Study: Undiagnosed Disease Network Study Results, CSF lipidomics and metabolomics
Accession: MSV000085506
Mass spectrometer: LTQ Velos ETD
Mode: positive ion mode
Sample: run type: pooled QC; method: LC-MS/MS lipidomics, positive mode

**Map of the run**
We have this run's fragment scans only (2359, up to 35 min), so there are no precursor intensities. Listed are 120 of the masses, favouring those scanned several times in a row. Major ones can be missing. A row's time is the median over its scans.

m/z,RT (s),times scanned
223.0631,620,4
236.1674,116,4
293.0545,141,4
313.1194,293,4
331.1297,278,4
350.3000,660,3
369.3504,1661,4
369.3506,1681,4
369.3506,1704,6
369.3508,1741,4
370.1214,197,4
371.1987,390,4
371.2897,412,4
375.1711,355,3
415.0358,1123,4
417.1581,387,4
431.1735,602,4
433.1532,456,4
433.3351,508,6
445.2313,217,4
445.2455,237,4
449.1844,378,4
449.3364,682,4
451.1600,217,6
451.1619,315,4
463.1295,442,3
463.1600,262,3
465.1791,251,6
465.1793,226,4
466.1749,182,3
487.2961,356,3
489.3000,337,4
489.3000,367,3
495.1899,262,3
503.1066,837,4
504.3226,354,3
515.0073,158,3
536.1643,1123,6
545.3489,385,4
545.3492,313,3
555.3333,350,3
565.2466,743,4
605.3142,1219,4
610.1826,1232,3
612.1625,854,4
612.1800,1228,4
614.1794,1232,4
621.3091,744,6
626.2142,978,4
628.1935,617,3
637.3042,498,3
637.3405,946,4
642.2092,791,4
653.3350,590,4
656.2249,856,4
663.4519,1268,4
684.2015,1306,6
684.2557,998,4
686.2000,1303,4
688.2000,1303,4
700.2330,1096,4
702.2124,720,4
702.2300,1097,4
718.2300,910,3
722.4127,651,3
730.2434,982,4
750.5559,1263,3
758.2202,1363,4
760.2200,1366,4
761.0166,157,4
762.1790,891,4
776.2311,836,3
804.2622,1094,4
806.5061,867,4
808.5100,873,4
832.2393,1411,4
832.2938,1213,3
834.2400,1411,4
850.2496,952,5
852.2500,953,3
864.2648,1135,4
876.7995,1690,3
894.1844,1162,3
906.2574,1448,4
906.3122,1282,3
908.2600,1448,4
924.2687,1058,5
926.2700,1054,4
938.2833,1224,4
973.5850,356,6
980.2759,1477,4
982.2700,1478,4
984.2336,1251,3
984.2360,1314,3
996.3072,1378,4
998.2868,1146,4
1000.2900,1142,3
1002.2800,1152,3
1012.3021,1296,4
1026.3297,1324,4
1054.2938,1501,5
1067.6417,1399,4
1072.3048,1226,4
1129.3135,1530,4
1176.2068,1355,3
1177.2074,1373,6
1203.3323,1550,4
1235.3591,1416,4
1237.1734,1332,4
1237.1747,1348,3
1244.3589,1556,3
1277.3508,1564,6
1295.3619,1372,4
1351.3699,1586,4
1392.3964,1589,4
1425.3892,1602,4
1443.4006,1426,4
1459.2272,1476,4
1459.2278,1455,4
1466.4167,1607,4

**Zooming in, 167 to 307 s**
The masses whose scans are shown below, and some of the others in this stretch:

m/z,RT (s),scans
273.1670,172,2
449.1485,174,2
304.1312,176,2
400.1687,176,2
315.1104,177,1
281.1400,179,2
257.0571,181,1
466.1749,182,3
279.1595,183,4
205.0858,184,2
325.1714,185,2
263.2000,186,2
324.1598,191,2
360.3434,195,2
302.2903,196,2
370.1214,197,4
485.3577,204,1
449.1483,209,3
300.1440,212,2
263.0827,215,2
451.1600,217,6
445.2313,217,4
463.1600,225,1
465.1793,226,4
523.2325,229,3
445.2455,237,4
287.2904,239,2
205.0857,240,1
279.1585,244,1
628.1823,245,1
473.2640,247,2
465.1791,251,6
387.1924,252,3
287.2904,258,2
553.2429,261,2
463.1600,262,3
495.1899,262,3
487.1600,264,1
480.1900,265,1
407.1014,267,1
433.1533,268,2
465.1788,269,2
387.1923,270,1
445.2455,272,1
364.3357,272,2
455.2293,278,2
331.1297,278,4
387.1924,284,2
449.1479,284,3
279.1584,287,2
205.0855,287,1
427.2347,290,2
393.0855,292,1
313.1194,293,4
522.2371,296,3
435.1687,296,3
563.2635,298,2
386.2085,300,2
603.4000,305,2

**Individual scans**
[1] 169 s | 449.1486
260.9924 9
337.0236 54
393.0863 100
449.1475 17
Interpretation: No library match. Ranked ion formulas (unconfirmed): C20H25N4O6S+, score 0.09. Precursor loses C4H8 to 393.0863.

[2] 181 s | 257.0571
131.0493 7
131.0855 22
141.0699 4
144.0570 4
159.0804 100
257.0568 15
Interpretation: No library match. Ranked ion formulas (unconfirmed): C11H14O5P+, score 0.24; C12H14ClO4+, score 0.13. Precursor loses H3PO4 to 159.0804. Low-mass fragments fit 131.0855 C10H11+.

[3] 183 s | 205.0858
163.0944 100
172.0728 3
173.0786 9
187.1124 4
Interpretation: Best ion formula, uncertain: C12H13O3+. This scan alone may not settle the call.

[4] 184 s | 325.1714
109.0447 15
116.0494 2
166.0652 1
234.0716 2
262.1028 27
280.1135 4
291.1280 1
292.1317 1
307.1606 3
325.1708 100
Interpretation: C20H21FN2O, seen as [M+H]+. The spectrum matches Citalopram, CN(C)CCCC1(c2ccc(F)cc2)OCc2cc(C#N)ccc21 (MSI level 2).
Peak assignments: 109.0447 C7H6F+ fluorobenzyl; 116.0494 C8H6N+; 262.1028 C18H13FN+; 280.1135 C18H15FNO+ (C2H7N lost); 307.1606 C20H20FN2+ (H2O lost); 325.1708 C20H22FN2O+ precursor

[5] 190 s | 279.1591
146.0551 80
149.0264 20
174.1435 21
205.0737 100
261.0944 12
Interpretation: Best ion formula, uncertain: C16H23O4+. This scan alone may not settle the call. Some main peaks are unassigned, so the spectrum may be mixed.

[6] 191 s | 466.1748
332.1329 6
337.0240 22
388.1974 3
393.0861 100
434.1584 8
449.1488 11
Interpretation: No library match. Formula: undetermined. Precursor loses NH3 to 449.1488.

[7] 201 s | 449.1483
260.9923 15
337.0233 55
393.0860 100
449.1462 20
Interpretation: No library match. Ranked ion formulas (unconfirmed): C20H25N4O6S+, score 0.23. Precursor loses C4H8 to 393.0860.

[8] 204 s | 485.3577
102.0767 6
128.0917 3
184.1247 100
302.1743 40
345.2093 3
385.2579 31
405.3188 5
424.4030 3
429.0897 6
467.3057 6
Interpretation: C26H49N2O6+; most likely C26H48N2O6 as [M+H]+. No structure assigned. This scan alone may not settle the call. Estimated probability 0.92.
Peak assignments: 184.1247 C14H16+•; 385.2579 C21H37O6+
Candidates for C26H48N2O6 [M+H]+, with the chance of each: 0.44 CC1(C)CC(OC(=O)CCC(=O)OC2CC(C)(C)N(CCO)C(C)(C)C2)CC(C)(C)N1CCO; 0.05 CCON1C(C)(C)CC(OC(=O)CCC(=O)OC2CC(C)(C)N(OCC)C(C)(C)C2)CC1(C)C; 0.51 something else

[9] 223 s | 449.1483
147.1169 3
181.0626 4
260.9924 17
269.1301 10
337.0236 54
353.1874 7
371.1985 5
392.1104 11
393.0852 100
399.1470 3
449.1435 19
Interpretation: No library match. Ranked ion formulas (unconfirmed): C19H31O8P2+, score 0.17.

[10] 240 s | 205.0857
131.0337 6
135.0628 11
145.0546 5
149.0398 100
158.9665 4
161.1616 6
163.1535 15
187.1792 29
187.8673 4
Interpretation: Best ion formula, uncertain: C12H13O3+. This scan alone may not settle the call.

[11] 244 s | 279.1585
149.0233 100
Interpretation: [M+H]+ of C16H22O4; a weak lead is Dibutyl phthalate, CCCCOC(=O)c1ccccc1C(=O)OCCCC or something close to it. Estimated probability 0.52. Likely class: Benzene and substituted derivatives.
Peak assignments: 149.0233 C8H5O3+

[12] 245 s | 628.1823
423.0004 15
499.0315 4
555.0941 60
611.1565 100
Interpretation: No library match. Ranked ion formulas (unconfirmed): C22H34N3O18+, score 0.47; C25H35NNaO16+, score 0.24; C20H39NO19P+, score 0.09. Precursor loses NH3 to 611.1565.

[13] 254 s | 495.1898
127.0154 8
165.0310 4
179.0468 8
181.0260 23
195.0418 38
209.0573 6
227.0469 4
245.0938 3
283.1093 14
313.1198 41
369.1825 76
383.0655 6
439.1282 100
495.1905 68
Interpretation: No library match. Ranked ion formulas (unconfirmed): C21H37O9P2+, score 0.85. The first would be C21H36O9P2 as [M+H]+. Under C21H37O9P2+: assigned product ions: 439.1282 C17H29O9P2+, 383.0655 C13H21O9P2+, 369.1825 C19H30O5P+, 313.1198 C15H22O5P+, 283.1093 C14H20O4P+, 227.0469 C10H12O4P+, 209.0573 C7H14O5P+, 195.0418 C6H12O5P+, 181.0260 C5H10O5P+, 179.0468 C6H12O4P+, 165.0310 C5H10O4P+, 127.0154 C2H8O4P+. Precursor loses C4H8 to 439.1282.

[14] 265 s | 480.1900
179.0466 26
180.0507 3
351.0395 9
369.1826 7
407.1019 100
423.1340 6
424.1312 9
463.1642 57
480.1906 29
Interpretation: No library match. Formula: undetermined. Precursor loses NH3 to 463.1642.

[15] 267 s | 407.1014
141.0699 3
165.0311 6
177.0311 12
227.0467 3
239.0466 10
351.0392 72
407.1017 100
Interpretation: Best ion formula, uncertain: C16H25O8P2+. Estimated probability 0.61.
Peak assignments: 141.0699 C11H9+; 165.0311 C5H10O4P+; 177.0311 C6H10O4P+; 239.0466 C11H12O4P+; 351.0392 C12H17O8P2+ (C4H8 lost); 407.1017 C16H25O8P2+ precursor
Candidates for C16H24O8P2 [M+H]+, with the chance of each: 0.14 COP1(=O)OCC2(CO1)COP(=O)(Oc1ccc(C(C)(C)C)cc1)OC2 (in silico); 0.86 something else

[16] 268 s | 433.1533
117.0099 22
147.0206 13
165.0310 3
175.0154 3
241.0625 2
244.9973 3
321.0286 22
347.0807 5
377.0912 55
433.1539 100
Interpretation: Best ion formula, uncertain: C19H31O7P2+. Estimated probability 0.54.
Peak assignments: 147.0206 C5H8O3P+; 165.0310 C5H10O4P+; 175.0154 C6H8O4P+; 241.0625 C11H14O4P+; 244.9973 C5H11O7P2+; 321.0286 C11H15O7P2+; 347.0807 C14H21O6P2+ (C5H10O lost); 377.0912 C15H23O7P2+ (C4H8 lost); 433.1539 C19H31O7P2+ precursor
Candidates for C19H30O7P2 [M+H]+, with the chance of each: 0.16 CC(C)(C)c1ccc(OP2(=O)OCC3(COP(=O)(O)C3)CO2)c(C(C)(C)C)c1 (in silico); 0.84 something else

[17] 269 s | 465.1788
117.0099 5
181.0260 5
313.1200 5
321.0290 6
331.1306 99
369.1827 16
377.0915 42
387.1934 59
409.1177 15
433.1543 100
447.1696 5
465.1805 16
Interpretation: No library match. Ranked ion formulas (unconfirmed): C20H35O8P2+, score 0.80. The first would be C20H34O8P2 as [M+H]+. Under C20H35O8P2+: assigned product ions: 447.1696 C20H33O7P2+, 433.1543 C19H31O7P2+, 409.1177 C16H27O8P2+, 377.0915 C15H23O7P2+, 369.1827 C19H30O5P+, 321.0290 C11H15O7P2+, 313.1200 C15H22O5P+, 181.0260 C5H10O5P+. Precursor loses CH4O to 433.1543, C4H8 to 409.1177.

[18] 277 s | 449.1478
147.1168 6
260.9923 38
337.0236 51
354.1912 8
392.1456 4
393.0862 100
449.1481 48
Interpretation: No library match. Ranked ion formulas (unconfirmed): C19H31O8P2+, score 0.42; C24H27NaO5P+, score 0.19. Precursor loses C4H8 to 393.0862. Low-mass fragments fit 147.1168 C11H15+.

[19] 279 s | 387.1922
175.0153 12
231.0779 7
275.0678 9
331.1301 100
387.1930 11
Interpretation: Best ion formula, uncertain: C22H23N6O+. This ion alone may not settle the call. Estimated probability 0.59.
Peak assignments: 331.1301 C18H15N6O+ (C4H8 lost); 387.1930 C22H23N6O+ precursor

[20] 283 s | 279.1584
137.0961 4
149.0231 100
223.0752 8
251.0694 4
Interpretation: [M+H]+ of C16H22O4; a weak lead is Dibutyl phthalate, CCCCOC(=O)c1ccccc1C(=O)OCCCC or something close to it. Estimated probability 0.51. Likely class: Benzene and substituted derivatives.
Peak assignments: 137.0961 C9H13O+; 149.0231 C8H5O3+

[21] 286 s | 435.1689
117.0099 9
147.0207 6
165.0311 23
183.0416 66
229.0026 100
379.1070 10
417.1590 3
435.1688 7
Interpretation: C19H33O7P2+; most likely C19H32O7P2 as [M+H]+. No structure assigned. Estimated probability 0.94. Likely class: Benzene and substituted derivatives.
Peak assignments: 147.0207 C5H8O3P+; 165.0311 C5H10O4P+; 229.0026 C5H11O6P2+; 379.1070 C15H25O7P2+ (C4H8 lost); 435.1688 C19H33O7P2+ precursor
Candidates for C19H32O7P2 [M+H]+, with the chance of each: 0.20 CC(C)(C)c1ccc(OP2OCC(CO)(COP(O)O)CO2)c(C(C)(C)C)c1 (in silico); 0.80 something else

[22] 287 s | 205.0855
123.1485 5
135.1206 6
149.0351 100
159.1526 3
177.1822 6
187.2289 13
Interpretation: Ion formula C12H13O3+; adduct and structure open. This scan alone may not settle the call. Some main peaks are unassigned, so the spectrum may be mixed.

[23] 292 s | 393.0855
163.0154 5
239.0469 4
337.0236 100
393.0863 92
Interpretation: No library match. Ranked ion formulas (unconfirmed): C15H23O8P2+, score 0.44; C20H19NaO5P+, score 0.11. Precursor loses C4H8 to 337.0236.

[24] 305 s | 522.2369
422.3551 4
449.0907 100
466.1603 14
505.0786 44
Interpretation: Best ion formula, uncertain: C32H32N3O4+. This scan alone may not settle the call. Some main peaks are unassigned, so the spectrum may be mixed.

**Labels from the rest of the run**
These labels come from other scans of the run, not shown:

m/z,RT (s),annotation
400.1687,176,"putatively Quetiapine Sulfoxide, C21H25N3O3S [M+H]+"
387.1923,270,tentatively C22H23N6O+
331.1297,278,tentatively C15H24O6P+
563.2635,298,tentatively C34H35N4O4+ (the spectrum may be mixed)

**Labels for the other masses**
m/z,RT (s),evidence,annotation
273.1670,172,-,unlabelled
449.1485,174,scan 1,unlabelled
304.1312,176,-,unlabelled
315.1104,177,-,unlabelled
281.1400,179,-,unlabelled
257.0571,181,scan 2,unlabelled
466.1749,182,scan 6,unlabelled
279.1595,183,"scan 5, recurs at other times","tentatively C16H23O4+ (the spectrum may be mixed) (perhaps background, or a peak's tail)"
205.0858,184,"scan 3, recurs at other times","tentatively C12H13O3+ (perhaps background, or a peak's tail)"
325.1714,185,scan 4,"putatively Citalopram, C20H21FN2O [M+H]+"
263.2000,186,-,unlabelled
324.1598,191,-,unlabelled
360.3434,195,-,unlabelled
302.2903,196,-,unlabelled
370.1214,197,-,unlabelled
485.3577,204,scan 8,probably C26H48N2O6 [M+H]+
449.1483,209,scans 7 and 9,unlabelled
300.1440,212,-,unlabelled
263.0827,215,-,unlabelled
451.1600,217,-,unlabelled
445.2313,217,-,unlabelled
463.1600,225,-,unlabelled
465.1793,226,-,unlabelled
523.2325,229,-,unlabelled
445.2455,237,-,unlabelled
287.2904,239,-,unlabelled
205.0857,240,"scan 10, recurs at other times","tentatively C12H13O3+ (perhaps background, or a peak's tail)"
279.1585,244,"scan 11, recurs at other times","tentatively Dibutyl phthalate or an isomer, C16H22O4 [M+H]+, usually a lab contaminant (perhaps background, or a peak's tail)"
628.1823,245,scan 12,unlabelled
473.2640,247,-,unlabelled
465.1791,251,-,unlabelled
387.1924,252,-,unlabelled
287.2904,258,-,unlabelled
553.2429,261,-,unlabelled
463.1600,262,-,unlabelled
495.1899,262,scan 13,unlabelled
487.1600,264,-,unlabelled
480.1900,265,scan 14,unlabelled
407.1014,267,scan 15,tentatively C16H25O8P2+
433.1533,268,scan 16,tentatively C19H31O7P2+
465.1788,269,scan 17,unlabelled
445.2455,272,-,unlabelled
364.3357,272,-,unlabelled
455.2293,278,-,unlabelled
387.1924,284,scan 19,tentatively C22H23N6O+
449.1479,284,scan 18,unlabelled
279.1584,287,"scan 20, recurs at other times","tentatively Dibutyl phthalate or an isomer, C16H22O4 [M+H]+, usually a lab contaminant (perhaps background, or a peak's tail)"
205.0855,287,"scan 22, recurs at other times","probably C12H13O3+ (the spectrum may be mixed) (perhaps background, or a peak's tail)"
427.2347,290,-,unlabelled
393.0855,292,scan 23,unlabelled
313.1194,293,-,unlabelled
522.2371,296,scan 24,tentatively C32H32N3O4+ (the spectrum may be mixed)
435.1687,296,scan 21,probably C19H32O7P2 [M+H]+
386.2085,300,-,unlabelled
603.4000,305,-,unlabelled